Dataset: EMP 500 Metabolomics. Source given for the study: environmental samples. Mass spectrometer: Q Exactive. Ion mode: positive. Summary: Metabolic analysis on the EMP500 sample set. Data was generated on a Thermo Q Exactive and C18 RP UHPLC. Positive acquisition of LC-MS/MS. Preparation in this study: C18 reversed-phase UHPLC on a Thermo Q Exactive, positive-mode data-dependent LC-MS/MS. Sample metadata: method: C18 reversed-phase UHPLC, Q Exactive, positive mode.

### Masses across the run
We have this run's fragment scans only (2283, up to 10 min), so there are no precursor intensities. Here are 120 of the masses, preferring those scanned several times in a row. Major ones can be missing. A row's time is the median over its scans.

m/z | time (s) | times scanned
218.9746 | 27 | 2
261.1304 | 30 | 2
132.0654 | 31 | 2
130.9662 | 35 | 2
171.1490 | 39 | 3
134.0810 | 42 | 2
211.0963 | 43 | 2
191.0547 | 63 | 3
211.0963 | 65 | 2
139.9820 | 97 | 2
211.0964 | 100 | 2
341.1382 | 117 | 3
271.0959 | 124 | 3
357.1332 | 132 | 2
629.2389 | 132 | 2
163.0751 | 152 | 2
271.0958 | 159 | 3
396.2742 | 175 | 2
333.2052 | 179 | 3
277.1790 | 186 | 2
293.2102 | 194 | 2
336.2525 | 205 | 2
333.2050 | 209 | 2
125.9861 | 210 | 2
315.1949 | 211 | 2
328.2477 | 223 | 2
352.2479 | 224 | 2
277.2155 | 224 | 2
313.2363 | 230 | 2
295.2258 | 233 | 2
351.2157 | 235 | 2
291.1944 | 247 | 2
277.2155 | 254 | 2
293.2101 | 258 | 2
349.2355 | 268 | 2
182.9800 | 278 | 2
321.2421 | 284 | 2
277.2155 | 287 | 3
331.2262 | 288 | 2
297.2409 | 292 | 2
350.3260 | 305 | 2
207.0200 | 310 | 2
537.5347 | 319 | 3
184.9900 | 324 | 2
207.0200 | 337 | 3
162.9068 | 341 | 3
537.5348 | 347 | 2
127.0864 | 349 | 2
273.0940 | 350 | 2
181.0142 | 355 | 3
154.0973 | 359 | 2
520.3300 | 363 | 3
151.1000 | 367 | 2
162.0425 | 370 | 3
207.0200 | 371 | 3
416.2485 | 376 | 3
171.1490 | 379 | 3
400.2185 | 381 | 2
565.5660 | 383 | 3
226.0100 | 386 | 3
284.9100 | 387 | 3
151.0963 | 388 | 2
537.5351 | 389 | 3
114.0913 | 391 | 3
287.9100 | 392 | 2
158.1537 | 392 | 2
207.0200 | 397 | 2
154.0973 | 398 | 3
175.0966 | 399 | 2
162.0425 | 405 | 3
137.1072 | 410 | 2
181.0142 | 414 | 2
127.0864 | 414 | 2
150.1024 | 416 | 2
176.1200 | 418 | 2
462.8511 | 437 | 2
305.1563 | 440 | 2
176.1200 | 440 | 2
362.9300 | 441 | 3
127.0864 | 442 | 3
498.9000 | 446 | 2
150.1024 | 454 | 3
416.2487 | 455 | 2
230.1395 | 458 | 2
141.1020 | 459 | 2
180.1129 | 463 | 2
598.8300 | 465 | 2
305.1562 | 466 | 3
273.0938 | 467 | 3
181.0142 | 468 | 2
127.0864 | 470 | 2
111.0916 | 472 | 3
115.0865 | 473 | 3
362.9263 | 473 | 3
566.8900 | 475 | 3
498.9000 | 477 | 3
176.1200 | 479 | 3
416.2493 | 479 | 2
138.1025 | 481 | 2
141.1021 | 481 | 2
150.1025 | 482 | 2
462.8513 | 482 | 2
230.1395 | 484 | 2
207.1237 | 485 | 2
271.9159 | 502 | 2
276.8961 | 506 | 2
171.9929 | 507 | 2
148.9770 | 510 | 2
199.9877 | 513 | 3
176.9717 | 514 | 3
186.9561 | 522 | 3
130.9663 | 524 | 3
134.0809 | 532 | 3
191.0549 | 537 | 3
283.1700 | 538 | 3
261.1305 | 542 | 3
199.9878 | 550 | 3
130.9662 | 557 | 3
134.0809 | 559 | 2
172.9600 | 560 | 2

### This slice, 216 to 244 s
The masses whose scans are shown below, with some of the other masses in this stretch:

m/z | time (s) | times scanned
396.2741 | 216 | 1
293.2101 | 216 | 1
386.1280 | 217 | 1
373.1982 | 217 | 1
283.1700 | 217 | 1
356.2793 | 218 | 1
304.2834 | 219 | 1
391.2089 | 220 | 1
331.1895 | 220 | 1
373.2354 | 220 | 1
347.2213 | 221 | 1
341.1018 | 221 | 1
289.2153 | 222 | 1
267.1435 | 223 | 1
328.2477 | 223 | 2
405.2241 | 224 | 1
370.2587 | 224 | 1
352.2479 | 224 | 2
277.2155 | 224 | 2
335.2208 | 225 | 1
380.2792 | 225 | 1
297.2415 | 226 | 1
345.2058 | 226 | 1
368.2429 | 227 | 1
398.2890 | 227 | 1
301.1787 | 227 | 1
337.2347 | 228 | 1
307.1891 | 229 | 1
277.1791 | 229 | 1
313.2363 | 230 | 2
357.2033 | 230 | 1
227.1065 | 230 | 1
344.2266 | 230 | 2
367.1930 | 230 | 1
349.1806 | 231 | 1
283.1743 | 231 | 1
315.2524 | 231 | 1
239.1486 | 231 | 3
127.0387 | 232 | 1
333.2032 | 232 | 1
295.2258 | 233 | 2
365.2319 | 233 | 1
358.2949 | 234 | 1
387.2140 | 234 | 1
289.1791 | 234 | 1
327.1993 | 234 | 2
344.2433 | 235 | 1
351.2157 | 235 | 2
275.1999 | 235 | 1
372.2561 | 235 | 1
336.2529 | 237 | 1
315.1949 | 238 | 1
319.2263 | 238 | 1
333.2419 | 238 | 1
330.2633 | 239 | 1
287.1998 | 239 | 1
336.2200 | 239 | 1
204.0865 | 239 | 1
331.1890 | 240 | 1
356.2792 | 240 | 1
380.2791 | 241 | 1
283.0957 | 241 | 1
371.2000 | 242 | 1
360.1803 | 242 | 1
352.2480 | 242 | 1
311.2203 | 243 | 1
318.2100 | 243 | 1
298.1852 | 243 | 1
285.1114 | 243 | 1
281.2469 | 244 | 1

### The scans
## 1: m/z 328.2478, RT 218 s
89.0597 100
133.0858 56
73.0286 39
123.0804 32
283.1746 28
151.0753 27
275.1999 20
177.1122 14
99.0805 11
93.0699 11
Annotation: Ion C18H34NO4+, likely [M+NH4]+ of C18H30O4; structure open. Estimated probability 0.95.
Annotated peaks: m/z 275.1999 C18H27O2+ (2 H2O + NH3 lost) | m/z 151.0753 C9H11O2+ | m/z 123.0804 C8H11O+ | m/z 99.0805 C6H11O+ | m/z 93.0699 C7H9+ | m/z 73.0286 C3H5O2+

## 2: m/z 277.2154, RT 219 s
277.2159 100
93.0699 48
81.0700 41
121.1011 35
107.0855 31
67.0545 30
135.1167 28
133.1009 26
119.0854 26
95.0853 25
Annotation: The ion is C18H29O2+. Estimated probability 1.00.
Annotated peaks: m/z 277.2159 precursor | m/z 135.1167 C10H15+ | m/z 133.1009 C10H13+ | m/z 121.1011 C9H13+ | m/z 119.0854 C9H11+ | m/z 107.0855 C8H11+ | m/z 95.0853 C7H11+ | m/z 93.0699 C7H9+ | m/z 81.0700 C6H9+ | m/z 67.0545 C5H7+

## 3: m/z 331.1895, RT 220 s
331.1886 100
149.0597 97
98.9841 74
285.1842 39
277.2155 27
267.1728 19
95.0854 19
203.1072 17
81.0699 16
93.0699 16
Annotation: The ion is C20H27O4+. Estimated probability 0.99.
Annotated peaks: m/z 331.1886 precursor | m/z 285.1842 C19H25O2+ (CH2O2 lost) | m/z 203.1072 C13H15O2+ | m/z 149.0597 C9H9O2+ | m/z 95.0854 C7H11+ | m/z 93.0699 C7H9+ | m/z 81.0699 C6H9+

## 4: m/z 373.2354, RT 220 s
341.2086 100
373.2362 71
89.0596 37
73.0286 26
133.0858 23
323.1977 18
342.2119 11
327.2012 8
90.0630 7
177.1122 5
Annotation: Ion C21H34NaO4+, likely [M+Na]+ of C21H34O4; structure open. Estimated probability 0.96.
Annotated peaks: m/z 373.2362 precursor | m/z 341.2086 C20H30NaO3+ (CH4O lost) | m/z 73.0286 C3H5O2+

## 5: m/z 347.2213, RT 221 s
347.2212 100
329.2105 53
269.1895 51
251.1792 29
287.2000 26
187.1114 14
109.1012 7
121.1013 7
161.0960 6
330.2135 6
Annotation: Ion C21H31O4+, likely [M+H]+ of C21H30O4; structure open. Estimated probability 0.99.
Annotated peaks: m/z 347.2212 precursor | m/z 329.2105 C21H29O3+ (H2O lost) | m/z 287.2000 C19H27O2+ (C2H4O2 lost) | m/z 269.1895 C19H25O+ (C2H6O3 lost) | m/z 251.1792 C19H23+ | m/z 187.1114 C13H15O+ | m/z 161.0960 C11H13O+ | m/z 121.1013 C9H13+ | m/z 109.1012 C8H13+

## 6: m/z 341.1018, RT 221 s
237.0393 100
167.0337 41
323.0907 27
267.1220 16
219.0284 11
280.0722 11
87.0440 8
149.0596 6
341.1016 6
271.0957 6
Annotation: Ion formula probably C19H17O6+. Estimated probability 0.80.
Annotated peaks: m/z 341.1016 precursor | m/z 323.0907 C19H15O5+ (H2O lost) | m/z 280.0722 C17H12O4+• | m/z 271.0957 C16H15O4+ (C3H2O2 lost) | m/z 237.0393 C11H9O6+ | m/z 219.0284 C11H7O5+ | m/z 167.0337 C8H7O4+ | m/z 149.0596 C9H9O2+ | m/z 87.0440 C4H7O2+

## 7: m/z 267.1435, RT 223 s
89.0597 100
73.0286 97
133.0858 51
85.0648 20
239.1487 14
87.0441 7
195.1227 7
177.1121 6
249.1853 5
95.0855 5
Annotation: Ion C11H23O7+, likely [M+H]+ of C11H22O7; structure open. Estimated probability 0.98. Likely class: Carboxylic acids and derivatives.
Chance of each structure for C11H22O7 [M+H]+: O=COCCOCCOCCOCCOCCO (in silico) (0.22) | something else (0.78)
Annotated peaks: m/z 239.1487 C10H23O6+ (CO lost) | m/z 195.1227 C8H19O5+ (C3H4O2 lost) | m/z 177.1121 C8H17O4+ (C3H6O3 lost) | m/z 133.0858 C6H13O3+ | m/z 95.0855 C7H11+ | m/z 89.0597 C4H9O2+ | m/z 87.0441 C4H7O2+ | m/z 85.0648 C5H9O+ | m/z 73.0286 C3H5O2+

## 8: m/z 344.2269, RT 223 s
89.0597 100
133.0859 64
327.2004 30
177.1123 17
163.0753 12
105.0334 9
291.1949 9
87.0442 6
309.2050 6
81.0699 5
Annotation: [M+NH4]+ of C14H30O8: heptaethylene glycol, OCCOCCOCCOCCOCCOCCOCCO. Estimated probability 0.93.
Chance of each structure for C14H30O8 [M+NH4]+: heptaethylene glycol, OCCOCCOCCOCCOCCOCCOCCO (0.93) | something else (0.07)
Annotated peaks: m/z 327.2004 C14H31O8+ (NH3 lost) | m/z 177.1123 C8H17O4+ (*CCOCCOCCOCCO) | m/z 163.0753 C10H11O2+ | m/z 133.0859 C6H13O3+ (*CCOCCOCCO) | m/z 105.0334 C7H5O+ | m/z 89.0597 C4H9O2+ (*CCOCCO) | m/z 87.0442 C4H7O2+ | m/z 81.0699 C6H9+

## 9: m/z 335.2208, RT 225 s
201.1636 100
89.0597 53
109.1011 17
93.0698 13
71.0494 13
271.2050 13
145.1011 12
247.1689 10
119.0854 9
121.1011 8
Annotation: The ion is C20H31O4+. Estimated probability 1.00.
Annotated peaks: m/z 271.2050 C19H27O+ (CH2O2 + H2O lost) | m/z 247.1689 C16H23O2+ (C4H8O2 lost) | m/z 201.1636 C15H21+ | m/z 145.1011 C11H13+ | m/z 121.1011 C9H13+ | m/z 119.0854 C9H11+ | m/z 109.1011 C8H13+ | m/z 93.0698 C7H9+ | m/z 71.0494 C4H7O+

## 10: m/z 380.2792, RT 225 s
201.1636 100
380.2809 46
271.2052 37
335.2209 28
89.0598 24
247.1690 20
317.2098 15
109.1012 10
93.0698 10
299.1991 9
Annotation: Ion formula probably C22H38NO4+. A better scan would help confirm this. Estimated probability 0.87.
Annotated peaks: m/z 380.2809 precursor | m/z 335.2209 C20H31O4+ (C2H7N lost) | m/z 317.2098 C20H29O3+ | m/z 271.2052 C19H27O+ | m/z 247.1690 C16H23O2+ | m/z 201.1636 C15H21+ | m/z 109.1012 C8H13+ | m/z 93.0698 C7H9+

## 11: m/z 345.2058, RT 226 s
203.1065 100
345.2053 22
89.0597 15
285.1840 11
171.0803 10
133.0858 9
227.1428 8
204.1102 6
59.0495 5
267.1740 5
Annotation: The ion is C21H29O4+. Estimated probability 1.00. Likely class: Prenol lipids.
Annotated peaks: m/z 345.2053 precursor | m/z 285.1840 C19H25O2+ (C2H4O2 lost) | m/z 267.1740 C19H23O+ (C2H6O3 lost) | m/z 227.1428 C16H19O+ | m/z 203.1065 C13H15O2+ | m/z 171.0803 C12H11O+ | m/z 59.0495 C3H7O+

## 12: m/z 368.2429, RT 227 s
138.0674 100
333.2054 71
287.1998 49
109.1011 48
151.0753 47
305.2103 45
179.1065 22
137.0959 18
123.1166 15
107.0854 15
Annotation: Ion C20H34NO5+, likely [M+NH4]+ of C20H30O5; structure open. Estimated probability 0.98.
Annotated peaks: m/z 333.2054 C20H29O4+ (H2O + NH3 lost) | m/z 305.2103 C19H29O3+ (CH5NO2 lost) | m/z 287.1998 C19H27O2+ | m/z 179.1065 C11H15O2+ | m/z 151.0753 C9H11O2+ | m/z 138.0674 C8H10O2+• | m/z 137.0959 C9H13O+ | m/z 123.1166 C9H15+ | m/z 109.1011 C8H13+ | m/z 107.0854 C8H11+

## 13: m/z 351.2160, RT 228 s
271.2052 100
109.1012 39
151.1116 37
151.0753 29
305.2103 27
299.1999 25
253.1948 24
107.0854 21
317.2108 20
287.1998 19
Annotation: Ion C20H31O5+, likely [M+H]+ of C20H30O5; structure open. Estimated probability 0.81.
Annotated peaks: m/z 305.2103 C19H29O3+ (CH2O2 lost) | m/z 287.1998 C19H27O2+ (CH2O2 + H2O lost) | m/z 271.2052 C19H27O+ (CH4O4 lost) | m/z 253.1948 C19H25+ | m/z 151.1116 C10H15O+ | m/z 151.0753 C9H11O2+ | m/z 109.1012 C8H13+ | m/z 107.0854 C8H11+

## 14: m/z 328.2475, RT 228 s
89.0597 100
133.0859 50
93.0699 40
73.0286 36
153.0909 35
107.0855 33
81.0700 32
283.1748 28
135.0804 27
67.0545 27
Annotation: Ion C18H34NO4+, likely [M+NH4]+ of C18H30O4; structure open. Estimated probability 0.89.
Annotated peaks: m/z 153.0909 C9H13O2+ | m/z 135.0804 C9H11O+ | m/z 107.0855 C8H11+ | m/z 93.0699 C7H9+ | m/z 81.0700 C6H9+ | m/z 73.0286 C3H5O2+ | m/z 67.0545 C5H7+

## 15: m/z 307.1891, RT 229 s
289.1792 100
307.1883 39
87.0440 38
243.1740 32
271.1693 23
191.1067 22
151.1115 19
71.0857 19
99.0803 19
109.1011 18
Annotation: The ion is C18H27O4+. Estimated probability 0.99.
Annotated peaks: m/z 307.1883 precursor | m/z 289.1792 C18H25O3+ (H2O lost) | m/z 271.1693 C18H23O2+ (2 H2O lost) | m/z 243.1740 C17H23O+ (CH2O2 + H2O lost) | m/z 191.1067 C12H15O2+ | m/z 151.1115 C10H15O+ | m/z 109.1011 C8H13+ | m/z 99.0803 C6H11O+ | m/z 87.0440 C4H7O2+ | m/z 71.0857 C5H11+

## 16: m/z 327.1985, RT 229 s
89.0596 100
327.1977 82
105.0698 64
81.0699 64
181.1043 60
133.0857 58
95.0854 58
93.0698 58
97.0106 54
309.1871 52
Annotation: Ion formula probably C18H31O3S+. Estimated probability 0.86.
Chance of each structure for C18H30O3S [M+H]+: 2-dodecylbenzenesulfonic acid, CCCCCCCCCCCCc1ccccc1S(=O)(=O)O (0.10) | Dodecylbenzenesulfonic acid, CCCCCCCCCCCCc1ccc(S(=O)(=O)O)cc1 (0.03) | something else (0.87)
Annotated peaks: m/z 327.1977 precursor | m/z 309.1871 C18H29O2S+ (H2O lost) | m/z 181.1043 C11H17S+ | m/z 105.0698 C8H9+ | m/z 97.0106 C5H5S+ | m/z 95.0854 C7H11+ | m/z 93.0698 C7H9+ | m/z 81.0699 C6H9+

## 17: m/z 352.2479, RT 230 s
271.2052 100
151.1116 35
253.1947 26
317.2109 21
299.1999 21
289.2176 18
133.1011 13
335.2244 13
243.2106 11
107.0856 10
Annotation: Ion C20H34NO4+, likely [M+NH4]+ of C20H30O4; structure open. Estimated probability 0.99.
Annotated peaks: m/z 317.2109 C20H29O3+ (H2O + NH3 lost) | m/z 299.1999 C20H27O2+ (2 H2O + NH3 lost) | m/z 271.2052 C19H27O+ | m/z 253.1947 C19H25+ | m/z 243.2106 C18H27+ | m/z 151.1116 C10H15O+ | m/z 133.1011 C10H13+ | m/z 107.0856 C8H11+

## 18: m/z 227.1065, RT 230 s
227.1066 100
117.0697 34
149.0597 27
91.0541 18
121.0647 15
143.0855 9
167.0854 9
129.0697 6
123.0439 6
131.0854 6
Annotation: Tentatively Pinosylvin methyl ether, COc1cc(O)cc(C=Cc2ccccc2)c1 (C15H14O2, [M+H]+). Estimated probability 0.65. Likely class: Stilbenes.
Chance of each structure for C15H14O2 [M+H]+: Pinosylvin methyl ether, COc1cc(O)cc(C=Cc2ccccc2)c1 (0.65) | C=C1C(OC)=CC(=O)C1C=Cc1ccccc1 (0.04) | 5-methoxy-2-[(E)-2-phenylethenyl]phenol, COc1ccc(C=Cc2ccccc2)c(O)c1 (0.03) | something else (0.28)
Annotated peaks: m/z 227.1066 precursor | m/z 167.0854 C13H11+ (C2H4O2 lost) | m/z 149.0597 C9H9O2+ (C6H6 lost) | m/z 143.0855 C11H11+ (C4H4O2 lost) | m/z 131.0854 C10H11+ (C5H4O2 lost) | m/z 129.0697 C10H9+ (C5H6O2 lost) | m/z 123.0439 C7H7O2+ | m/z 121.0647 C8H9O+ | m/z 117.0697 C9H9+ | m/z 91.0541 C7H7+

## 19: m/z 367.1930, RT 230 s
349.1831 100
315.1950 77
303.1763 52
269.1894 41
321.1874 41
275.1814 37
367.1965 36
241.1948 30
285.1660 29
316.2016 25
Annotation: Ion formula probably C20H31O4S+. Estimated probability 0.83.
Annotated peaks: m/z 367.1965 precursor | m/z 349.1831 C20H29O3S+ (H2O lost) | m/z 321.1874 C19H29O2S+ (CH2O2 lost) | m/z 315.1950 C20H27O3+ | m/z 285.1660 C19H25S+ | m/z 269.1894 C19H25O+ | m/z 241.1948 C18H25+

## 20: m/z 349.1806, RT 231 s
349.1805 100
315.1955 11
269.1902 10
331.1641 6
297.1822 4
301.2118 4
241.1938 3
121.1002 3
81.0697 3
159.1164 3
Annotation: By mass alone: 159.1164 C12H15+, 81.0697 C6H9+.

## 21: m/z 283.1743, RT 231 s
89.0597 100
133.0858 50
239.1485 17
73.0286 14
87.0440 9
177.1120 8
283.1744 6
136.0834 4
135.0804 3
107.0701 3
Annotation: [M+H]+ of Hexaethylene glycol (C12H26O7); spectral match. OCCOCCOCCOCCOCCOCCO Regioisomers cannot be ruled out by MS2. (Organooxygen compounds).
Annotated peaks: m/z 283.1744 precursor | m/z 239.1485 C10H23O6+ (C2H4O lost) | m/z 177.1120 C8H17O4+ (*CCOCCOCCOCCO) | m/z 133.0858 C6H13O3+ (*CCOCCOCCO) | m/z 89.0597 C4H9O2+ (*CCOCCO) | m/z 87.0440 C4H7O2+

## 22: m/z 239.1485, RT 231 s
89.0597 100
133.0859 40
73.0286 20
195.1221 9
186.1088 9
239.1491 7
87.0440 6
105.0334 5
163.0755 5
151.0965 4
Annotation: The ion is C10H23O6+. Estimated probability 1.00. Likely class: Organooxygen compounds. Possibly formed in the source.
Annotated peaks: m/z 239.1491 precursor | m/z 195.1221 C8H19O5+ (C2H4O lost) | m/z 133.0859 C6H13O3+ | m/z 105.0334 C7H5O+ | m/z 89.0597 C4H9O2+ | m/z 87.0440 C4H7O2+ | m/z 73.0286 C3H5O2+

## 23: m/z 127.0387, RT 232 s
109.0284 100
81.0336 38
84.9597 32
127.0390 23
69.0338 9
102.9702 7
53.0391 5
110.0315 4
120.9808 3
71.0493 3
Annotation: The ion is C6H7O3+. Estimated probability 1.00.
Annotated peaks: m/z 127.0390 precursor | m/z 109.0284 C6H5O2+ (H2O lost) | m/z 81.0336 C5H5O+ (CH2O2 lost) | m/z 69.0338 C4H5O+ (C2H2O2 lost) | m/z 53.0391 C4H5+ (C2H2O3 lost)

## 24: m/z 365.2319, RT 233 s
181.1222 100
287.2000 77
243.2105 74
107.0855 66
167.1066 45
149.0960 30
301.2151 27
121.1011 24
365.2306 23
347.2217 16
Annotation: The ion is C21H33O5+. Estimated probability 0.99.
Annotated peaks: m/z 365.2306 precursor | m/z 347.2217 C21H31O4+ (H2O lost) | m/z 301.2151 C20H29O2+ (CH2O2 + H2O lost) | m/z 287.2000 C19H27O2+ (C2H6O3 lost) | m/z 243.2105 C18H27+ | m/z 181.1222 C11H17O2+ | m/z 167.1066 C10H15O2+ | m/z 149.0960 C10H13O+ | m/z 121.1011 C9H13+ | m/z 107.0855 C8H11+

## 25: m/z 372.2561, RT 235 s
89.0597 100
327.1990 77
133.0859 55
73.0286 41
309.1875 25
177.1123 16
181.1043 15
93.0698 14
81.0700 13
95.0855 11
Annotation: Losses from the precursor: C2H7N to 327.1990. By mass alone: 133.0859 C6H13O3+, 95.0855 C7H11+, 93.0698 C7H9+, 89.0597 C4H9O2+, 81.0700 C6H9+, 73.0286 C3H5O2+.

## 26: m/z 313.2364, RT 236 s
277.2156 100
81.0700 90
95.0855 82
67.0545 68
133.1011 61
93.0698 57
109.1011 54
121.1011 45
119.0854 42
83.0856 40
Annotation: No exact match. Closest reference: FA 18:2;O3 ([M+H-H2O]+ 311.2217), shifted by +2.0157 (+H2). Ion formula C18H33O4+. Suggests two more hydrogens (a reduced form). The scaffold is a hypothesis.
Annotated peaks: m/z 277.2156 C18H29O2+ (2 H2O lost) | m/z 133.1011 C10H13+ | m/z 121.1011 C9H13+ | m/z 119.0854 C9H11+ | m/z 109.1011 C8H13+ | m/z 95.0855 C7H11+ | m/z 93.0698 C7H9+ | m/z 83.0856 C6H11+ | m/z 81.0700 C6H9+ | m/z 67.0545 C5H7+

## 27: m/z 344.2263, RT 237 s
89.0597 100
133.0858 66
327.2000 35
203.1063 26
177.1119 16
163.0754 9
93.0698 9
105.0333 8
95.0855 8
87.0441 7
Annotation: [M+NH4]+ of C14H30O8, probably heptaethylene glycol, OCCOCCOCCOCCOCCOCCOCCO. Estimated probability 0.89. Likely class: Organooxygen compounds.
Chance of each structure for C14H30O8 [M+NH4]+: heptaethylene glycol, OCCOCCOCCOCCOCCOCCOCCO (0.89) | something else (0.11)
Annotated peaks: m/z 327.2000 C14H31O8+ (NH3 lost) | m/z 177.1119 C8H17O4+ (*CCOCCOCCOCCO) | m/z 163.0754 C10H11O2+ | m/z 133.0858 C6H13O3+ (*CCOCCOCCO) | m/z 105.0333 C7H5O+ | m/z 95.0855 C7H11+ | m/z 93.0698 C7H9+ | m/z 89.0597 C4H9O2+ (*CCOCCO) | m/z 87.0441 C4H7O2+

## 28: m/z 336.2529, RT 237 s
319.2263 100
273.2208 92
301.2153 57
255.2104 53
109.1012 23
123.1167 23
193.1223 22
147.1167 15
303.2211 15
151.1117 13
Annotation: The ion is C20H34NO3+. Estimated probability 1.00. Likely class: Prenol lipids.
Annotated peaks: m/z 319.2263 C20H31O3+ (NH3 lost) | m/z 301.2153 C20H29O2+ (H2O + NH3 lost) | m/z 273.2208 C19H29O+ (CH5NO2 lost) | m/z 255.2104 C19H27+ | m/z 193.1223 C12H17O2+ | m/z 151.1117 C10H15O+ | m/z 147.1167 C11H15+ | m/z 123.1167 C9H15+ | m/z 109.1012 C8H13+

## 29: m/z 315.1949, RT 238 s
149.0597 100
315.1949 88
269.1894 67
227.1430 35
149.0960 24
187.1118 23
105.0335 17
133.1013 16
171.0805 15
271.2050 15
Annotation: The ion is C20H27O3+. Estimated probability 1.00.
Annotated peaks: m/z 315.1949 precursor | m/z 271.2050 C19H27O+ (CO2 lost) | m/z 269.1894 C19H25O+ (CH2O2 lost) | m/z 227.1430 C16H19O+ (C4H8O2 lost) | m/z 187.1118 C13H15O+ | m/z 171.0805 C12H11O+ | m/z 149.0960 C10H13O+ | m/z 149.0597 C9H9O2+ | m/z 133.1013 C10H13+ | m/z 105.0335 C7H5O+

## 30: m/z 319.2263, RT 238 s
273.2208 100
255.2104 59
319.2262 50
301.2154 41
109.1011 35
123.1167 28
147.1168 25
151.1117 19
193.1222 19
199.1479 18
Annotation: The ion is C20H31O3+. Estimated probability 1.00.
Annotated peaks: m/z 319.2262 precursor | m/z 301.2154 C20H29O2+ (H2O lost) | m/z 273.2208 C19H29O+ (CH2O2 lost) | m/z 255.2104 C19H27+ (CH2O2 + H2O lost) | m/z 199.1479 C15H19+ | m/z 193.1222 C12H17O2+ | m/z 151.1117 C10H15O+ | m/z 147.1168 C11H15+ | m/z 123.1167 C9H15+ | m/z 109.1011 C8H13+

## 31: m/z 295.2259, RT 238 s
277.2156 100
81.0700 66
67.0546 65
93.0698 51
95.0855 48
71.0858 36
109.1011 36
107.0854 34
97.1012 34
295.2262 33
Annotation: The ion is C18H31O3+. Estimated probability 1.00.
Annotated peaks: m/z 295.2262 precursor | m/z 277.2156 C18H29O2+ (H2O lost) | m/z 109.1011 C8H13+ | m/z 107.0854 C8H11+ | m/z 97.1012 C7H13+ | m/z 95.0855 C7H11+ | m/z 93.0698 C7H9+ | m/z 81.0700 C6H9+ | m/z 71.0858 C5H11+ | m/z 67.0546 C5H7+

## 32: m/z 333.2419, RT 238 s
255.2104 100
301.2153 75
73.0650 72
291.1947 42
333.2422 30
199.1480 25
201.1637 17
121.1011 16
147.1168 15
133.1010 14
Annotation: Level 3: related to the [M+H-H2O]+ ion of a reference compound, CC(C)CC(=O)OCC1(O)CC23CCC4C(C)(C(=O)O)CCCC4(C)C2CCC1C3, with -C4H6O (-70.0419 Da). Ion formula C21H33O3+. The formula is firmer than the structure.
Annotated peaks: m/z 333.2422 precursor | m/z 301.2153 C20H29O2+ (CH4O lost) | m/z 255.2104 C19H27+ (C2H6O3 lost) | m/z 199.1480 C15H19+ | m/z 147.1168 C11H15+ | m/z 133.1010 C10H13+ | m/z 121.1011 C9H13+

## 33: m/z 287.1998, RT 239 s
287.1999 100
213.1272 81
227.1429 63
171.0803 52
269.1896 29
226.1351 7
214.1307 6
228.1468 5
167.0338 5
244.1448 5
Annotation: The ion is C19H27O2+. Estimated probability 1.00.
Annotated peaks: m/z 287.1999 precursor | m/z 269.1896 C19H25O+ (H2O lost) | m/z 227.1429 C16H19O+ (C3H8O lost) | m/z 213.1272 C15H17O+ (C4H10O lost) | m/z 171.0803 C12H11O+

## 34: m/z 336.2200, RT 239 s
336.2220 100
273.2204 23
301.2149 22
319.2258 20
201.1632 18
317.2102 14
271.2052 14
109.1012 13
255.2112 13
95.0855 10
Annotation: By mass alone: 109.1012 C8H13+, 95.0855 C7H11+.

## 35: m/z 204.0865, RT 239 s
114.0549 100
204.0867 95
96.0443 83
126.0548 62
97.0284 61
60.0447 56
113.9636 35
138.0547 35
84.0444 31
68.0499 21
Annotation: The ion is C8H14NO5+. Estimated probability 1.00. Likely class: Organooxygen compounds.
Annotated peaks: m/z 204.0867 precursor | m/z 138.0547 C7H8NO2+ | m/z 126.0548 C6H8NO2+ (C2H6O3 lost) | m/z 114.0549 C5H8NO2+ (C3H6O3 lost) | m/z 97.0284 C5H5O2+ | m/z 96.0443 C5H6NO+ | m/z 84.0444 C4H6NO+ | m/z 68.0499 C4H6N+ | m/z 60.0447 C2H6NO+

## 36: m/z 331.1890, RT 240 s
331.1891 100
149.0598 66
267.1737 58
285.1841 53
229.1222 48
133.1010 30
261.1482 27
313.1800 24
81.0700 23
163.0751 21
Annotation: The ion is C20H27O4+. Estimated probability 0.99.
Annotated peaks: m/z 331.1891 precursor | m/z 313.1800 C20H25O3+ (H2O lost) | m/z 285.1841 C19H25O2+ (CH2O2 lost) | m/z 267.1737 C19H23O+ (CH2O2 + H2O lost) | m/z 261.1482 C16H21O3+ (C4H6O lost) | m/z 229.1222 C15H17O2+ | m/z 163.0751 C10H11O2+ | m/z 149.0598 C9H9O2+ | m/z 133.1010 C10H13+ | m/z 81.0700 C6H9+

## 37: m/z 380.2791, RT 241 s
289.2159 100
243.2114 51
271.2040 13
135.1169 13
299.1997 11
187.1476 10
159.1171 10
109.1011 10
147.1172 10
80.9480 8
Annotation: Ion C22H38NO4+, likely [M+NH4]+ of C22H34O4; structure open. Estimated probability 0.99.
Chance of each structure for C22H34O4 [M+NH4]+: CCOC(=O)C1(C)CCCC2(C)C3CCC4(C)CC3(CCC12)CC(=O)O4 (0.08) | CCOC(=O)C1(C)CCCC2(C)C3CCC4(C)CC3(CCC12)COC4=O (in silico) (0.04) | something else (0.88)
Annotated peaks: m/z 299.1997 C20H27O2+ | m/z 289.2159 C19H29O2+ (C3H9NO2 lost) | m/z 243.2114 C18H27+ | m/z 187.1476 C14H19+ | m/z 159.1171 C12H15+ | m/z 147.1172 C11H15+ | m/z 135.1169 C10H15+ | m/z 109.1011 C8H13+

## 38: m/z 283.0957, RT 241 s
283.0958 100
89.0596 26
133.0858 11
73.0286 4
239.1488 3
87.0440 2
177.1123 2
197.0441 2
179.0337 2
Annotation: Ion formula probably C17H15O4+.

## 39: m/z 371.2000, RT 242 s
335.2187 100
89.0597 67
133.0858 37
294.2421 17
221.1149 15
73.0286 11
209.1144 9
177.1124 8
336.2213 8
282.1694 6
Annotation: By mass alone: 133.0858 C6H13O3+, 89.0597 C4H9O2+, 73.0286 C3H5O2+.

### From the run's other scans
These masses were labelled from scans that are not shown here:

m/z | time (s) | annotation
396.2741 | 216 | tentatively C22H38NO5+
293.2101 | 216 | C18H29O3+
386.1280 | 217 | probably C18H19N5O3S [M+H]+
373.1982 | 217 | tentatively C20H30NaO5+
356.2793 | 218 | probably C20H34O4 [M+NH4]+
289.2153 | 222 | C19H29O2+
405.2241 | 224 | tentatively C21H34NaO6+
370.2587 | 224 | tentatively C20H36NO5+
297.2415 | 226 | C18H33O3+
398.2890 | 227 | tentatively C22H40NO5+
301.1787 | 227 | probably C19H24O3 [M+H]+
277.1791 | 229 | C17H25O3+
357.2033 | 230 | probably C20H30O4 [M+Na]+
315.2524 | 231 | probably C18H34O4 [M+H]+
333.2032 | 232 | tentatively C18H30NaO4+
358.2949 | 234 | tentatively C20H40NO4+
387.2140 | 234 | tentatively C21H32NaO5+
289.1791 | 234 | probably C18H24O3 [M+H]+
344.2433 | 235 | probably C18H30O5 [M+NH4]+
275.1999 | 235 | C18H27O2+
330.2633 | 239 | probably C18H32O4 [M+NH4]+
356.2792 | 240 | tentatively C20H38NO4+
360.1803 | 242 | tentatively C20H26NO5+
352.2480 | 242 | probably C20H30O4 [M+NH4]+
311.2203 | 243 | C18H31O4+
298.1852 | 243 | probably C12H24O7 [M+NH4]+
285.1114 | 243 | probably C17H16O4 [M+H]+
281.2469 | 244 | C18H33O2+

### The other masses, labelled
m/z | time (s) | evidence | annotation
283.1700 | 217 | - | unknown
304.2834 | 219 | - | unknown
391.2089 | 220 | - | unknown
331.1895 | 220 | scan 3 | C20H27O4+
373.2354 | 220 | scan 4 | probably C21H34O4 [M+Na]+
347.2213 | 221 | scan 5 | probably C21H30O4 [M+H]+
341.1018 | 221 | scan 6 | tentatively C19H17O6+
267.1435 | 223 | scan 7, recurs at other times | probably C11H22O7 [M+H]+ (perhaps background, or a peak's tail)
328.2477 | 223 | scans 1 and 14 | probably C18H30O4 [M+NH4]+
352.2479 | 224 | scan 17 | probably C20H30O4 [M+NH4]+
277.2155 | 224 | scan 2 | C18H29O2+
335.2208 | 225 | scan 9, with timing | probably [M+H]+ of the molecule that gives 357.2033 (C20H30O4)
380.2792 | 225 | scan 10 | tentatively C22H38NO4+
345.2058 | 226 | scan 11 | C21H29O4+
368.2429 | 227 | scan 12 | probably C20H30O5 [M+NH4]+
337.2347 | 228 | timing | probably [M+Na]+ of the molecule that gives 315.2524 (C18H34O4)
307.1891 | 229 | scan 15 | C18H27O4+
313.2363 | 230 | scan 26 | C18H33O4+
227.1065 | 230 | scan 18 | tentatively Pinosylvin methyl ether, C15H14O2 [M+H]+
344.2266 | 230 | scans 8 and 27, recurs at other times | heptaethylene glycol, C14H30O8 [M+NH4]+, usually a lab contaminant (perhaps background, or a peak's tail)
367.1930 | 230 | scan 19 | tentatively C20H31O4S+
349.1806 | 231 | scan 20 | unknown
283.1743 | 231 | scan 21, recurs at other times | putatively Hexaethylene glycol, C12H26O7 [M+H]+, usually a lab contaminant (perhaps background, or a peak's tail)
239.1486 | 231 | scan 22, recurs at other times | C10H23O6+ (perhaps background, or a peak's tail)
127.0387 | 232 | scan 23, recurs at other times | C6H7O3+ (perhaps background, or a peak's tail)
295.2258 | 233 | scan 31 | C18H31O3+
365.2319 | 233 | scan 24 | C21H33O5+
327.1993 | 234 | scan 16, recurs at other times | tentatively C18H31O3S+ (perhaps background, or a peak's tail)
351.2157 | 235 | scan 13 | probably C20H30O5 [M+H]+
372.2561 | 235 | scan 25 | unknown
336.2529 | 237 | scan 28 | C20H34NO3+
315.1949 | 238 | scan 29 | C20H27O3+
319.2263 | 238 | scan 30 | C20H31O3+
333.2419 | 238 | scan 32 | C21H33O3+
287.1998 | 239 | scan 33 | C19H27O2+
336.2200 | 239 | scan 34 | unknown
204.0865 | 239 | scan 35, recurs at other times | C8H14NO5+ (perhaps background, or a peak's tail)
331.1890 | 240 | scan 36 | C20H27O4+
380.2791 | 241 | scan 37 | probably C22H34O4 [M+NH4]+
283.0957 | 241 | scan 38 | tentatively C17H15O4+
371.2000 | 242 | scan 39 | unknown
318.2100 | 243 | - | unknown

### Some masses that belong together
- At 230 s, 2 masses probably come from one molecule, C20H30O4: 357.2033 [M+Na]+ and 335.2208 [M+H]+.
- At 231 s, 2 masses probably come from one molecule, C18H34O4: 315.2524 [M+H]+ and 337.2347 [M+Na]+.